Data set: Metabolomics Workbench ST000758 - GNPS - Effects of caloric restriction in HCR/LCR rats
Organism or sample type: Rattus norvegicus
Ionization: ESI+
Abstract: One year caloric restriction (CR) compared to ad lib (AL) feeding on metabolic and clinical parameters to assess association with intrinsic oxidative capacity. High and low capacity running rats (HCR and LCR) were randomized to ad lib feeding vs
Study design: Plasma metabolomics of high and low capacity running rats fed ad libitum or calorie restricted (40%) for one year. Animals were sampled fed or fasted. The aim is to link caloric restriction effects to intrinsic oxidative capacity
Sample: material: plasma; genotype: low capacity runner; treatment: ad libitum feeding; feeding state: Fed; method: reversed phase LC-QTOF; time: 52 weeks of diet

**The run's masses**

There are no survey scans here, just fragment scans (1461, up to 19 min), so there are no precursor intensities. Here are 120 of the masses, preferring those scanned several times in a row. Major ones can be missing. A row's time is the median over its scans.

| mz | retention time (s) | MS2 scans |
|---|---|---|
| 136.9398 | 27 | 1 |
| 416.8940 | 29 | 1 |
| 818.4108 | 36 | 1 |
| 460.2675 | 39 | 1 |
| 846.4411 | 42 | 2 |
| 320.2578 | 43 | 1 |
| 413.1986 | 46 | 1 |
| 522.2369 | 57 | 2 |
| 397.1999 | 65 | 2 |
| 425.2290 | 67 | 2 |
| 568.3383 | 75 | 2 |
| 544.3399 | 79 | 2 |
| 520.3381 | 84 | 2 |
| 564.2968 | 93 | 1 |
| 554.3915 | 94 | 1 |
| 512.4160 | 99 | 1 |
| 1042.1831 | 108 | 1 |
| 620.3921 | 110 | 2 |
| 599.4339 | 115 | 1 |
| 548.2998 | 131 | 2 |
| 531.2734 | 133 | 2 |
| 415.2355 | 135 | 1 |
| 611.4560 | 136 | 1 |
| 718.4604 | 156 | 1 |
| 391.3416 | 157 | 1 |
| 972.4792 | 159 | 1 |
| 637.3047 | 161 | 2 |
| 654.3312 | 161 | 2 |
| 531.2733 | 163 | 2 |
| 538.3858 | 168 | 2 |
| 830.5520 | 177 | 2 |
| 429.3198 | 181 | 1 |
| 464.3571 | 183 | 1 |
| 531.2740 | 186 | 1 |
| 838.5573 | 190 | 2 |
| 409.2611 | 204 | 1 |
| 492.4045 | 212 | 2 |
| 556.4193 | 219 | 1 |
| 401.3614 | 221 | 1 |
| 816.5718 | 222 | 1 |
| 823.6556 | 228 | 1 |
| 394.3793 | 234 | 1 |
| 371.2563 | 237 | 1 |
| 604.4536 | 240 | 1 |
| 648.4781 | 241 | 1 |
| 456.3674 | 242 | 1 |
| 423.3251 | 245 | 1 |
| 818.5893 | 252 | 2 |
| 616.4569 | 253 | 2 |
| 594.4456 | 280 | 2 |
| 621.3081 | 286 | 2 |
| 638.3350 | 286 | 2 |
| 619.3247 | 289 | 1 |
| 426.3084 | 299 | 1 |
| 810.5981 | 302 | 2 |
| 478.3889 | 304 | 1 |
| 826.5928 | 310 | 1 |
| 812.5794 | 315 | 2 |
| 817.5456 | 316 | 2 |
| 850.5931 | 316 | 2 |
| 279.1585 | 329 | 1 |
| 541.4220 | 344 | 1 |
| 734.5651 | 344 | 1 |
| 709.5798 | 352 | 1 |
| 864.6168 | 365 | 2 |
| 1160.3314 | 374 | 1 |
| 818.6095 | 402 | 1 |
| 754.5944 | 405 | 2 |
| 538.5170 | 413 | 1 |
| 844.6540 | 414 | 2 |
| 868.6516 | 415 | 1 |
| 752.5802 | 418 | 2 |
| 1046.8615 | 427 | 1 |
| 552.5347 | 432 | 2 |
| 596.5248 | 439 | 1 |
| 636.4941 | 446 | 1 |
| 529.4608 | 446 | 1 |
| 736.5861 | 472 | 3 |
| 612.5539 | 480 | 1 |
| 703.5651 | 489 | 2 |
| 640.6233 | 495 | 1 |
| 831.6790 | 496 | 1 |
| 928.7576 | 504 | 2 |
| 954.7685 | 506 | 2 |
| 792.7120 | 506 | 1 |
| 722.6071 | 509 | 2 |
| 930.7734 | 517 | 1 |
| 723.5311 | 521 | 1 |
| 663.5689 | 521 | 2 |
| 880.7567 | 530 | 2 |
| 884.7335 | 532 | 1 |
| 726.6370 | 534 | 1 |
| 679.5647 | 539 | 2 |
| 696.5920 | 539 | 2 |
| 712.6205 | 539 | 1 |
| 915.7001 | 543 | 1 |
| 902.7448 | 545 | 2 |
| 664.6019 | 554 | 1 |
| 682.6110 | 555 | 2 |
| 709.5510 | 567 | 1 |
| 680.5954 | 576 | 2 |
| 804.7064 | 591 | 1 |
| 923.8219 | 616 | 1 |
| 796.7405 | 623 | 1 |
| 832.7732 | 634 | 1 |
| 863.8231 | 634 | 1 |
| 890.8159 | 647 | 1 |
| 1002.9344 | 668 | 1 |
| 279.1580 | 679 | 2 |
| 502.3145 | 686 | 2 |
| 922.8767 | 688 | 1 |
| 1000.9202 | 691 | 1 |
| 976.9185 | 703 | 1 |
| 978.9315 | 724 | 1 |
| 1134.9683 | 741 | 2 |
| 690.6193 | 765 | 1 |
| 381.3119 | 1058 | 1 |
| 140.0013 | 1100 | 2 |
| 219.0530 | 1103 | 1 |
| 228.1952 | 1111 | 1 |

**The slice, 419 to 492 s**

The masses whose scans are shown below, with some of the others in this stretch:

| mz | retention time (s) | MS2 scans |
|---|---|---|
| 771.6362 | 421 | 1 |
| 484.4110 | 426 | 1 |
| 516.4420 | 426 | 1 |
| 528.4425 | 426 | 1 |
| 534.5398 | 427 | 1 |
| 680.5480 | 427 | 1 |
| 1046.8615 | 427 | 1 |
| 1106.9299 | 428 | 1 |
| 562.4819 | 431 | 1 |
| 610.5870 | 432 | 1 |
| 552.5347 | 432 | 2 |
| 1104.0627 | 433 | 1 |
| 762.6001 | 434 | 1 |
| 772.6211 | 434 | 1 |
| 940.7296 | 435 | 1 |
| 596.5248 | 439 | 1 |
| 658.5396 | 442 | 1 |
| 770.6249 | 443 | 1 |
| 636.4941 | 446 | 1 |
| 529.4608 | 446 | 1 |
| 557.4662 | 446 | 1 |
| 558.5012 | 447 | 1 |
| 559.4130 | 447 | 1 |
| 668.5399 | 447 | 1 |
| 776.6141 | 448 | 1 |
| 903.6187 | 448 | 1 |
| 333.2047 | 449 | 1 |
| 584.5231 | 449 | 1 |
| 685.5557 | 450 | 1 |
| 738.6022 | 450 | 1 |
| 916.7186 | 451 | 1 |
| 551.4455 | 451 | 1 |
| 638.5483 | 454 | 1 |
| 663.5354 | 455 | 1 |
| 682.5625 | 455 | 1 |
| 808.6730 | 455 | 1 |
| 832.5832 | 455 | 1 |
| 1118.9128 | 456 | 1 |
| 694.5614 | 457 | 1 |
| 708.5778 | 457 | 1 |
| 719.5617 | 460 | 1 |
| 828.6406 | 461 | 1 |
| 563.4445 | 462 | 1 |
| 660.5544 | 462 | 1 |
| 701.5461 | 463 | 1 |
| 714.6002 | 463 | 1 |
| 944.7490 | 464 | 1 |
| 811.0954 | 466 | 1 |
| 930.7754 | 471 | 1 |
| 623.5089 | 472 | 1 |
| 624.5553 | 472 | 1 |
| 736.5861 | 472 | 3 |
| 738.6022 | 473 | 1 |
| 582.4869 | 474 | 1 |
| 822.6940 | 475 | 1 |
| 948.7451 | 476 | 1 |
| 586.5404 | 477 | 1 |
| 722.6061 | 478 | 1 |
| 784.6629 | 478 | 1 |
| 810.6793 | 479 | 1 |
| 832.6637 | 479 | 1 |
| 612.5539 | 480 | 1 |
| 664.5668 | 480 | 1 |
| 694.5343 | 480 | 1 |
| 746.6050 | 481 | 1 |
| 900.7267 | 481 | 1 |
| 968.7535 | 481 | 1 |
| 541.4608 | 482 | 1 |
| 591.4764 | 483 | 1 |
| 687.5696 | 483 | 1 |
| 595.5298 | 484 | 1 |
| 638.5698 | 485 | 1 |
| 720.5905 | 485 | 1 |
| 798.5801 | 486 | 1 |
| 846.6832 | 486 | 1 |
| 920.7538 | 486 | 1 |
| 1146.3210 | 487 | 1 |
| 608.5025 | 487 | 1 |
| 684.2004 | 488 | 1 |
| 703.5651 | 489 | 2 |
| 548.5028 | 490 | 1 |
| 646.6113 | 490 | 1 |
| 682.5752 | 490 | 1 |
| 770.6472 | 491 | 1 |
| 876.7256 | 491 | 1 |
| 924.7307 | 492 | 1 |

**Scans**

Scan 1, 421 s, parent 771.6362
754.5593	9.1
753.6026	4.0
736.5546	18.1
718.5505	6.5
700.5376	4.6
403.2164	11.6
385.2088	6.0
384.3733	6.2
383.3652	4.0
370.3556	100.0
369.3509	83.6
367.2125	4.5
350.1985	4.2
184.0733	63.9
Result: Fragments are those of a sphingomyelin. Mass fits SM 39:2;O2, C44H87N2O6P, as [M+H]+.

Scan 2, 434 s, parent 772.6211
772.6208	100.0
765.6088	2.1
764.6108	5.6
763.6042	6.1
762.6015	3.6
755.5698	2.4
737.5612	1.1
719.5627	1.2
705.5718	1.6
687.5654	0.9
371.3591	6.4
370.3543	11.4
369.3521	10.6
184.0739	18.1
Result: Fragments: 369.3521 C27H45+, 184.0739 C5H15NO4P+. [M+H]+ of PC O-36:2, C44H86NO7P (rule-based lipid annotation).

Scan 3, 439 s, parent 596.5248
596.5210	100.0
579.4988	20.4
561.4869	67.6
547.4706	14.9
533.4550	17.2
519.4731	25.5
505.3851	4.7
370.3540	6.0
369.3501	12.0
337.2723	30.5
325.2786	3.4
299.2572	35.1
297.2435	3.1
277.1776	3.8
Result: Assigned ions: 579.4988 C36H67O5+, 561.4869 C36H65O4+, 547.4706 C35H63O4+, 533.4550 C34H61O4+, 299.2572 C18H35O3+, 297.2435 C18H33O3+. [M+NH4]+ of DG 15:0_18:2, C36H66O5 (rule-based lipid annotation).

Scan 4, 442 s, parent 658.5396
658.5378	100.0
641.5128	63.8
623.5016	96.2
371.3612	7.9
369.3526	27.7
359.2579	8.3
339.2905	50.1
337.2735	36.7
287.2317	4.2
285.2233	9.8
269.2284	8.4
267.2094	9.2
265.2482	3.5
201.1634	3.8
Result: Assigned ions: 641.5128 C41H69O5+, 623.5016 C41H67O4+, 339.2905 C21H39O3+, 337.2735 C21H37O3+. [M+NH4]+ of DG 38:6, C41H68O5 (rule-based lipid annotation).

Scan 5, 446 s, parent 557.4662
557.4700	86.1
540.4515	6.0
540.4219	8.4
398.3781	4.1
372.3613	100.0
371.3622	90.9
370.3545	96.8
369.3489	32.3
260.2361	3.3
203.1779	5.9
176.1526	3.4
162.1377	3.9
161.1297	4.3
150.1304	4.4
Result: Candidate ion formulas, none certain: C35H61N2O3+ 0.58. The first would be C35H60N2O3 as [M+H]+. Assuming C35H61N2O3+: fragment formulas: 398.3781 C28H48N+, 371.3622 C22H47N2O2+, 369.3489 C22H45N2O2+, 161.1297 C7H17N2O2+.

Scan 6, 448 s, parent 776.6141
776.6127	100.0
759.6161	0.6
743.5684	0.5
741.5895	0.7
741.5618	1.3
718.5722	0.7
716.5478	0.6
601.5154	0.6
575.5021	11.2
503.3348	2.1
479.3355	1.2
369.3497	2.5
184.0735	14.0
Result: Fragment formulas: 718.5722 C40H81NO7P+, 184.0735 C5H15NO4P+. phosphatidylcholine; PC 35:0; C43H86NO8P; [M+H]+. Only the total of carbons and double bonds is known.

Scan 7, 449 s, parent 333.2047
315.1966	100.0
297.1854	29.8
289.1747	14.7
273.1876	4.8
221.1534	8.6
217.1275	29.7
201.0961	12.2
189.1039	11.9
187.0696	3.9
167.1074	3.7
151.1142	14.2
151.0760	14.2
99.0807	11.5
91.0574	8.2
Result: Mass differences fit H2O to 315.1966, 2 H2O to 297.1854.

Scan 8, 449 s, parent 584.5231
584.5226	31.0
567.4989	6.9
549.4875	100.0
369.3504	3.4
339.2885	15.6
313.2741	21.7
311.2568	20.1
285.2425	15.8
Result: Assigned ions: 567.4989 C35H67O5+, 549.4875 C35H65O4+, 339.2885 C21H39O3+, 313.2741 C19H37O3+, 285.2425 C17H33O3+. Fragments are those of a diacylglycerol. Mass fits DG 32:1, C35H66O5, as [M+NH4]+.

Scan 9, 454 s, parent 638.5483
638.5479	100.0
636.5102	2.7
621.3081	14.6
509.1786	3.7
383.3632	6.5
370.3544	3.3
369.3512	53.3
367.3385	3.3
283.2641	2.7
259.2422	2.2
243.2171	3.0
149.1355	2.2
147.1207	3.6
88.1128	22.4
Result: Fragments: 369.3512 C27H45+, 367.3385 C27H43+, 283.2641 C18H35O2+, 259.2422 C19H31+. The ion is C42H72NO3+.

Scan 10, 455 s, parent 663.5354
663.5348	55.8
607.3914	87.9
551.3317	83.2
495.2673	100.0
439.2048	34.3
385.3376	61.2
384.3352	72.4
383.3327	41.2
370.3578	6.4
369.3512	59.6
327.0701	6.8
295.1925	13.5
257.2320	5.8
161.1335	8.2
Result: Fragments with one fitting formula: 161.1335 C12H17+.

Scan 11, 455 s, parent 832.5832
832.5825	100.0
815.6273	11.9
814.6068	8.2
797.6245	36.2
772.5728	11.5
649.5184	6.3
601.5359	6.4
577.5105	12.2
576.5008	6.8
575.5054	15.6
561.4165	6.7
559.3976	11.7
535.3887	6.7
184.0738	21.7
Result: Peaks explained: 576.5008 C36H66NO4+, 575.5054 C37H67O4+, 184.0738 C5H15NO4P+. PC 40:7, C48H82NO8P, [M+H]+; phosphatidylcholine by its class-specific fragments. Only the total of carbons and double bonds is known.

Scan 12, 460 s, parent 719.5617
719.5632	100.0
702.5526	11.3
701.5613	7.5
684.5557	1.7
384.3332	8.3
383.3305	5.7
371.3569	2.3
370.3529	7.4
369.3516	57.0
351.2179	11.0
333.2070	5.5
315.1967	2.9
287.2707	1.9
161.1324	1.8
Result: Fragment formulas: 369.3516 C27H45+, 351.2179 C20H31O5+. Tentatively the lipid CE 20:5;O3 (C47H74O5, [M+H]+).

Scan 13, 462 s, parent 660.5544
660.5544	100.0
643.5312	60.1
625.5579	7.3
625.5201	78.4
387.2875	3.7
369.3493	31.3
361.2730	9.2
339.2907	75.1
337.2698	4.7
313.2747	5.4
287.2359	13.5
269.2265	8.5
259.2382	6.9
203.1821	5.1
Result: Assigned ions: 643.5312 C41H71O5+, 625.5201 C41H69O4+, 361.2730 C23H37O3+, 339.2907 C21H39O3+, 287.2359 C20H31O+, 269.2265 C20H29+. Fragments are those of a diacylglycerol. Mass fits DG 38:5, C41H70O5, as [M+NH4]+.

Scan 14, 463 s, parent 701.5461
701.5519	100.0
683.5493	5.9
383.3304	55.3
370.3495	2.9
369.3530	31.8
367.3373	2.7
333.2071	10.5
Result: Comes out with scan 12, and together they fit one molecule, C47H74O5, as [M+H]+ there and [M+H-H2O]+ here. So this ion is probably C47H73O4+.

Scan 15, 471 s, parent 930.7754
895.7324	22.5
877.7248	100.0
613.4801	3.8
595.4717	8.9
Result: Tentative composition C57H104NO8+.

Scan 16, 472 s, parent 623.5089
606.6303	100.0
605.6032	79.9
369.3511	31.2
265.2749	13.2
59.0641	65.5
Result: Tentative composition C40H67N2O3+. Another ion of the same compound would help confirm this.

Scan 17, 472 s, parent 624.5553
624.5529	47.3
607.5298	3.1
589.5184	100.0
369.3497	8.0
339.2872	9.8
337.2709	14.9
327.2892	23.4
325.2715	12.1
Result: Assigned ions: 589.5184 C38H69O4+, 327.2892 C20H39O3+. C38H74NO5+; most likely C38H70O5 as [M+NH4]+. No structure assigned. Class: Glycerolipids.

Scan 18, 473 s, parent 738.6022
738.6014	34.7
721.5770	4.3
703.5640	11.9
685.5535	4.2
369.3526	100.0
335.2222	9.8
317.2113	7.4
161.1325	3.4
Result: Fragments: 721.5770 C47H77O5+, 703.5640 C47H75O4+, 685.5535 C47H73O3+, 369.3526 C27H45+, 335.2222 C20H31O4+, 317.2113 C20H29O3+. [M+NH4]+ of C47H76O5; a weak lead is CCCCCC(O)C=CC1C(O)CC(=O)C1CC=CCCCC(=O)OC1CCC2(C)C(=CCC3C2CCC2(C)C(C(C)CCCC(C)C)CCC32)C1 or something close to it.
Chance of each structure for C47H76O5 [M+NH4]+:
- 0.30 CCCCCC(O)C=CC1C(O)CC(=O)C1CC=CCCCC(=O)OC1CCC2(C)C(=CCC3C2CCC2(C)C(C(C)CCCC(C)C)CCC32)C1
- 0.70 something else

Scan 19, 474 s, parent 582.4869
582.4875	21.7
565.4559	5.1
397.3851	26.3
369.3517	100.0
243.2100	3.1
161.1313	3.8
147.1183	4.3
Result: Fragments: 397.3851 C29H49+, 369.3517 C27H45+. C38H64NO3+; most likely C38H60O3 as [M+NH4]+. No structure assigned. Class: Steroids and steroid derivatives.
Chance of each structure for C38H60O3 [M+NH4]+:
- 0.07 CC(C)CCCC(C)C1CCC2C3CC=C4CC(OC(=O)C56CC7CC(CC(C7)C5O)C6)CCC4(C)C3CCC12C (in silico)
- 0.04 CCCCCCc1ccc(C(=O)OC2CCC3(C)C(=CCC4C3CCC3(C)C(C(C)CCCC(C)C)CCC43)C2)o1 (in silico)
- 0.89 something else

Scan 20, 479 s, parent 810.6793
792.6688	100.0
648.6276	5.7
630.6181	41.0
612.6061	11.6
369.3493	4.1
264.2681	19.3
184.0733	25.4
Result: Peaks explained: 792.6688 C48H90NO7+, 648.6276 C42H82NO3+, 630.6181 C42H80NO2+, 264.2681 C18H34N+. Tentatively the lipid HexCer 42:2;O2 (C48H91NO8, [M+H]+).

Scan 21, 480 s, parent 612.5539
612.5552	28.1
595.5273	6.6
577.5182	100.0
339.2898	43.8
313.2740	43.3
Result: Fragments: 595.5273 C37H71O5+, 577.5182 C37H69O4+, 339.2898 C21H39O3+, 313.2740 C19H37O3+. DG 16:0_18:1, C37H70O5, [M+NH4]+; diacylglycerol by its class-specific fragments.

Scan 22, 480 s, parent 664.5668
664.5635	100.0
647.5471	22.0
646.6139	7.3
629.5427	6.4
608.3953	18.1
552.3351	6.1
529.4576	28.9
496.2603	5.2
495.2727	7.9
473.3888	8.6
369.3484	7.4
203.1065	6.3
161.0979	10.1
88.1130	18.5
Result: Fragments with one fitting formula: 88.1130 C5H14N+.

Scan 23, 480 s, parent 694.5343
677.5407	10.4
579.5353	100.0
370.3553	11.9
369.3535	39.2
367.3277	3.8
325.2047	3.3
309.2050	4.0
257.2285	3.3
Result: Tentative composition C37H77NO8P+. Another ion of the same compound would help confirm this.

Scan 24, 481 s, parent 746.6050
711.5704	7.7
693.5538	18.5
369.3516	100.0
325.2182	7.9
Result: Assigned product ions: 711.5704 C49H75O3+, 369.3516 C27H45+, 325.2182 C22H29O2+. Probably CE 22:6;O2, C49H76O4, as [M+NH4]+.

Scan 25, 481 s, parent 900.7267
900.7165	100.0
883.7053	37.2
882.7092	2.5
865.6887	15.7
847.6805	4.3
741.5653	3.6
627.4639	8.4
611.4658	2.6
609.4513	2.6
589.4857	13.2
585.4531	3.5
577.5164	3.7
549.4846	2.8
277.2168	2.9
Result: Tentative composition C55H98NO8+. Another ion of the same compound would help confirm this.

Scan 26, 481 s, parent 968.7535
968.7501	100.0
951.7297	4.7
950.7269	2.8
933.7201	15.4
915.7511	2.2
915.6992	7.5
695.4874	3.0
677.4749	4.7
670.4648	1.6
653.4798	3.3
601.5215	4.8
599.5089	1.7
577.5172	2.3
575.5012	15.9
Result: Mass differences fit NH3 to 951.7297, H2O + NH3 to 933.7201.

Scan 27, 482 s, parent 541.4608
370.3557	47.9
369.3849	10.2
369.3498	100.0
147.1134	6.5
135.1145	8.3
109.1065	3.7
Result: Tentative composition C36H61O3+. This scan alone may not settle the call.

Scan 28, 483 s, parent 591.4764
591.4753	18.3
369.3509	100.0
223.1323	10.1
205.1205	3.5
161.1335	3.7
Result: Assigned product ions: 369.3509 C27H45+, 223.1323 C13H19O3+. [M+H]+ of C40H62O3; a weak lead is Cc1ccc(OCCCCCC(=O)OC2CCC3(C)C(=CCC4C3CCC3(C)C(C(C)CCCC(C)C)CCC43)C2)cc1 or something close to it.
Chance of each structure for C40H62O3 [M+H]+:
- 0.23 Cc1ccc(OCCCCCC(=O)OC2CCC3(C)C(=CCC4C3CCC3(C)C(C(C)CCCC(C)C)CCC43)C2)cc1
- 0.20 CCCCCCOc1ccc(C(=O)OC2CCC3(C)C(=CCC4C3CCC3(C)C(C(C)CCCC(C)C)CCC43)C2)cc1
- 0.08 CCCCCCCCC1CCC2C3CC=C4CC(OC(=O)Oc5ccc(CCCCCC)cc5)CCC4(C)C3CCC12C
- 0.05 CCCCCCOc1ccccc1C(=O)OC1CCC2(C)C(=CCC3C2CCC2(C)C(C(C)CCCC(C)C)CCC32)C1
- 0.44 something else

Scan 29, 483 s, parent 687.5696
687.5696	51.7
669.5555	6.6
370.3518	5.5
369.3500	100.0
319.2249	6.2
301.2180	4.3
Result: Tentative composition C47H75O3+. This scan alone may not settle the call.

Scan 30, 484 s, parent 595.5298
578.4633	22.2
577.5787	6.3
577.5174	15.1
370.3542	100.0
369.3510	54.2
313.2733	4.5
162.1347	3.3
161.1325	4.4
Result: Comes out with scan 21, and together they fit one molecule, C37H70O5, as [M+NH4]+ there and [M+H]+ here. The ion is then C37H71O5+.

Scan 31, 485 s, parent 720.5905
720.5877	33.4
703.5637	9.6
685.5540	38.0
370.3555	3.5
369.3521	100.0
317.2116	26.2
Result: Fragments: 685.5540 C47H73O3+, 369.3521 C27H45+, 317.2116 C20H29O3+. [M+NH4]+ of C47H74O4; best candidate, uncertain: CCCCCC(O)C=CC1C(=O)C=CC1CC=CCCCC(=O)OC1CCC2(C)C(=CCC3C2CCC2(C)C(C(C)CCCC(C)C)CCC32)C1. Class: Steroids and steroid derivatives.
Chance of each structure for C47H74O4 [M+NH4]+:
- 0.60 CCCCCC(O)C=CC1C(=O)C=CC1CC=CCCCC(=O)OC1CCC2(C)C(=CCC3C2CCC2(C)C(C(C)CCCC(C)C)CCC32)C1
- 0.40 something else

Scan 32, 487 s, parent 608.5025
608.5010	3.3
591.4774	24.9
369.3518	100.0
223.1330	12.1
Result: Elutes with scan 28, and together they fit one molecule, C40H62O3, as [M+H]+ there and [M+NH4]+ here. [M+NH4]+ of C40H62O3; a weak lead is Cc1ccc(OCCCCCC(=O)OC2CCC3(C)C(=CCC4C3CCC3(C)C(C(C)CCCC(C)C)CCC43)C2)cc1 or something close to it. Class: Steroids and steroid derivatives.

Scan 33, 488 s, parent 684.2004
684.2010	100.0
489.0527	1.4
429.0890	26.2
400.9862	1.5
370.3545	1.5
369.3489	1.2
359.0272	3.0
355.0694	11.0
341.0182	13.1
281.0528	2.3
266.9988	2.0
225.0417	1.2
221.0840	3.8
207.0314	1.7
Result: Reads as siloxane background ion.

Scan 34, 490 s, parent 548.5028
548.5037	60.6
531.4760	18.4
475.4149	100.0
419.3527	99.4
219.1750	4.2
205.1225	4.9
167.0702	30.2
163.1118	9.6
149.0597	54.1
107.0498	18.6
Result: Assigned ions: 475.4149 C31H55O3+, 419.3527 C27H47O3+. Likely Irganox 1076, CCCCCCCCCCCCCCCCCCOC(=O)CCc1cc(C(C)(C)C)c(O)c(C(C)(C)C)c1 or a close isomer (C35H62O3, [M+NH4]+). Class: Fatty Acyls.
Chance of each structure for C35H62O3 [M+NH4]+:
- 0.39 Irganox 1076, CCCCCCCCCCCCCCCCCCOC(=O)CCc1cc(C(C)(C)C)c(O)c(C(C)(C)C)c1
- 0.03 octadecyl 3-(2,3-ditert-butyl-4-hydroxyphenyl)propanoate, CCCCCCCCCCCCCCCCCCOC(=O)CCc1ccc(O)c(C(C)(C)C)c1C(C)(C)C
- 0.58 something else

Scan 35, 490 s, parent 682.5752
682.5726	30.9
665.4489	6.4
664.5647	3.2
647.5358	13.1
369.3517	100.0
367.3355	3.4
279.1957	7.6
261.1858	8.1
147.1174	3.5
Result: Fragment formulas: 369.3517 C27H45+, 279.1957 C17H27O3+, 261.1858 C17H25O2+. C44H76NO4+; most likely C44H72O4 as [M+NH4]+. No structure assigned. Class: Steroids and steroid derivatives.

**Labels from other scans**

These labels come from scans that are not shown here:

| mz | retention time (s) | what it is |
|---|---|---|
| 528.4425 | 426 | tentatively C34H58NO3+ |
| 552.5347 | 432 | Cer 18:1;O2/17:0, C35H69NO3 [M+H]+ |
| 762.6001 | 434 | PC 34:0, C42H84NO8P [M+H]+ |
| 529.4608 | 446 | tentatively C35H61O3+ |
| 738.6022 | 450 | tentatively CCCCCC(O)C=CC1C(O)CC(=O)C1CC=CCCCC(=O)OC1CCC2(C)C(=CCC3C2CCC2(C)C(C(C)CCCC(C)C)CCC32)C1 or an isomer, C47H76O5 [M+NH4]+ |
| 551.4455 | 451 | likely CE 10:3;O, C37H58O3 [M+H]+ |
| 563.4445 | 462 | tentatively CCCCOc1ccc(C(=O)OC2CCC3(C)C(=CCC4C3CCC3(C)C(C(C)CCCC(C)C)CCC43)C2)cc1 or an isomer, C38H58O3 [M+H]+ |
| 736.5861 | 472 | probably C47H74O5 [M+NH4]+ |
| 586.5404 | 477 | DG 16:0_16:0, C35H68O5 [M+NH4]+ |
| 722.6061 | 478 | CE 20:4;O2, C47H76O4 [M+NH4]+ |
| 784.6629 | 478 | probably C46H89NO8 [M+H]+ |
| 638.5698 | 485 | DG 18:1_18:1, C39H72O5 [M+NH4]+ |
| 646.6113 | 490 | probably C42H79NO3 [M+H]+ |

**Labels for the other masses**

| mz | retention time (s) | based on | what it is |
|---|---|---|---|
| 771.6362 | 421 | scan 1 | SM 39:2;O2, C44H87N2O6P [M+H]+ |
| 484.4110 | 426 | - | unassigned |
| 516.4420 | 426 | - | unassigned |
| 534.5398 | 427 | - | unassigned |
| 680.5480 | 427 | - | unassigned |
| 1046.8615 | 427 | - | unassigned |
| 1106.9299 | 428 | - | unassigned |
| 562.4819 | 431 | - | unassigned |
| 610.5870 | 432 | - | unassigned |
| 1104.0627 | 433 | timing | probably [2M+H]+ of the molecule that gives 552.5347 (Cer 18:1;O2/17:0) |
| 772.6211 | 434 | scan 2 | PC O-36:2, C44H86NO7P [M+H]+ |
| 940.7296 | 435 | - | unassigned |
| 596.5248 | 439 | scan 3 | DG 15:0_18:2, C36H66O5 [M+NH4]+ |
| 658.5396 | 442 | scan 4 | DG 38:6, C41H68O5 [M+NH4]+ |
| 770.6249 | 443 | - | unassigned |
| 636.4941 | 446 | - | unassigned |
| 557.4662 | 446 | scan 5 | unassigned |
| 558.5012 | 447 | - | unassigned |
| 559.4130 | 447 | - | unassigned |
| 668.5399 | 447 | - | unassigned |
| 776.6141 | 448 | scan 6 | PC 35:0, C43H86NO8P [M+H]+ |
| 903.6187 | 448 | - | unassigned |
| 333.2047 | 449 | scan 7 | unassigned |
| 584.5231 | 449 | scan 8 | DG 32:1, C35H66O5 [M+NH4]+ |
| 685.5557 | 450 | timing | probably [M+H-2H2O]+ of the molecule that gives 738.6022 (C47H76O5) |
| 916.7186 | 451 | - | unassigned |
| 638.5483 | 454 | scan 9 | C42H72NO3+ |
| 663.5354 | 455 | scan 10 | unassigned |
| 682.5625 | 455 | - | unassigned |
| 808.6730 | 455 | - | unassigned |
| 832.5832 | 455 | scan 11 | PC 40:7, C48H82NO8P [M+H]+ |
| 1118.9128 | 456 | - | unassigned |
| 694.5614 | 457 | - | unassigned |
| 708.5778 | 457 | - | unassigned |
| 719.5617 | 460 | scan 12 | tentatively CE 20:5;O3, C47H74O5 [M+H]+ |
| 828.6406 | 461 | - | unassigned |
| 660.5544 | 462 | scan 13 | DG 38:5, C41H70O5 [M+NH4]+ |
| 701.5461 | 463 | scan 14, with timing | probably [M+H-H2O]+ of the molecule that gives 719.5617 (tentatively CE 20:5;O3) |
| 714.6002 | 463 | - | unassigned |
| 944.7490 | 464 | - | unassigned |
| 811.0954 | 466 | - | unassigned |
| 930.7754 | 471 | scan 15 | tentatively C57H104NO8+ |
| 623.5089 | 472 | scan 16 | tentatively C40H67N2O3+ |
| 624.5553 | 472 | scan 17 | probably C38H70O5 [M+NH4]+ |
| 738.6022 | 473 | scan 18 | tentatively CCCCCC(O)C=CC1C(O)CC(=O)C1CC=CCCCC(=O)OC1CCC2(C)C(=CCC3C2CCC2(C)C(C(C)CCCC(C)C)CCC32)C1 or an isomer, C47H76O5 [M+NH4]+ |
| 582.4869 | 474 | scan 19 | probably C38H60O3 [M+NH4]+ |
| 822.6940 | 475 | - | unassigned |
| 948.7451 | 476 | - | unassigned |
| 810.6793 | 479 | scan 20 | tentatively HexCer 42:2;O2, C48H91NO8 [M+H]+ |
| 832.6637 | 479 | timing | probably [M+Na]+ of the molecule that gives 810.6793 (tentatively HexCer 42:2;O2) |
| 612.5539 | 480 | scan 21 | DG 16:0_18:1, C37H70O5 [M+NH4]+ |
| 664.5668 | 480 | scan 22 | unassigned |
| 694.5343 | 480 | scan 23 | tentatively C37H77NO8P+ |
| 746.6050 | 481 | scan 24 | likely CE 22:6;O2, C49H76O4 [M+NH4]+ |
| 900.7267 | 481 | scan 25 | tentatively C55H98NO8+ |
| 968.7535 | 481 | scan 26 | unassigned |
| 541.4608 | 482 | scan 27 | tentatively C36H61O3+ |
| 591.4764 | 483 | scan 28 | tentatively Cc1ccc(OCCCCCC(=O)OC2CCC3(C)C(=CCC4C3CCC3(C)C(C(C)CCCC(C)C)CCC43)C2)cc1 or an isomer, C40H62O3 [M+H]+ |
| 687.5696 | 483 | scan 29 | tentatively C47H75O3+ |
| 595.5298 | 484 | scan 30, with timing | probably [M+H]+ of the molecule that gives 612.5539 (DG 16:0_18:1) |
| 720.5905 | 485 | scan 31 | tentatively CCCCCC(O)C=CC1C(=O)C=CC1CC=CCCCC(=O)OC1CCC2(C)C(=CCC3C2CCC2(C)C(C(C)CCCC(C)C)CCC32)C1, C47H74O4 [M+NH4]+ |
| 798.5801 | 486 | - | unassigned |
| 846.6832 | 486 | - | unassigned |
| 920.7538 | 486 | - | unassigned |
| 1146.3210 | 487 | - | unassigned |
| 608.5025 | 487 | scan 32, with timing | probably [M+NH4]+ of the molecule that gives 591.4764 (C40H62O3) |
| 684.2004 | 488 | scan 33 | probably a siloxane background ion |
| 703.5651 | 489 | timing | probably [M+H]+ of the molecule that gives 720.5905 (C47H74O4) |
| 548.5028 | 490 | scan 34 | likely Irganox 1076 or an isomer, C35H62O3 [M+NH4]+, usually a lab contaminant |
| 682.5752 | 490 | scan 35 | probably C44H72O4 [M+NH4]+ |
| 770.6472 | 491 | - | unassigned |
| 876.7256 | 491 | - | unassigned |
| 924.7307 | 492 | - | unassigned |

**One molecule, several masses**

- At 432 s, 2 masses probably come from one molecule, Cer 18:1;O2/17:0 (C35H69NO3): 552.5347 [M+H]+ and 1104.0627 [2M+H]+.
- At 450 s, 2 masses probably come from one molecule, tentatively CCCCCC(O)C=CC1C(O)CC(=O)C1CC=CCCCC(=O)OC1CCC2(C)C(=CCC3C2CCC2(C)C(C(C)CCCC(C)C)CCC32)C1 or an isomer (C47H76O5): 738.6022 [M+NH4]+ and 685.5557 [M+H-2H2O]+.
- At 460 s, 2 masses probably come from one molecule, tentatively CE 20:5;O3 (C47H74O5): 719.5617 [M+H]+ and 701.5461 [M+H-H2O]+.
- At 479 s, 2 masses probably come from one molecule, tentatively HexCer 42:2;O2 (C48H91NO8): 810.6793 [M+H]+ and 832.6637 [M+Na]+.
- At 480 s, 2 masses probably come from one molecule, DG 16:0_18:1 (C37H70O5): 612.5539 [M+NH4]+ and 595.5298 [M+H]+.
- At 483 s, 2 masses probably come from one molecule, tentatively Cc1ccc(OCCCCCC(=O)OC2CCC3(C)C(=CCC4C3CCC3(C)C(C(C)CCCC(C)C)CCC43)C2)cc1 or an isomer (C40H62O3): 591.4764 [M+H]+ and 608.5025 [M+NH4]+.
- At 485 s, 2 masses probably come from one molecule, tentatively CCCCCC(O)C=CC1C(=O)C=CC1CC=CCCCC(=O)OC1CCC2(C)C(=CCC3C2CCC2(C)C(C(C)CCCC(C)C)CCC32)C1 (C47H74O4): 720.5905 [M+NH4]+ and 703.5651 [M+H]+.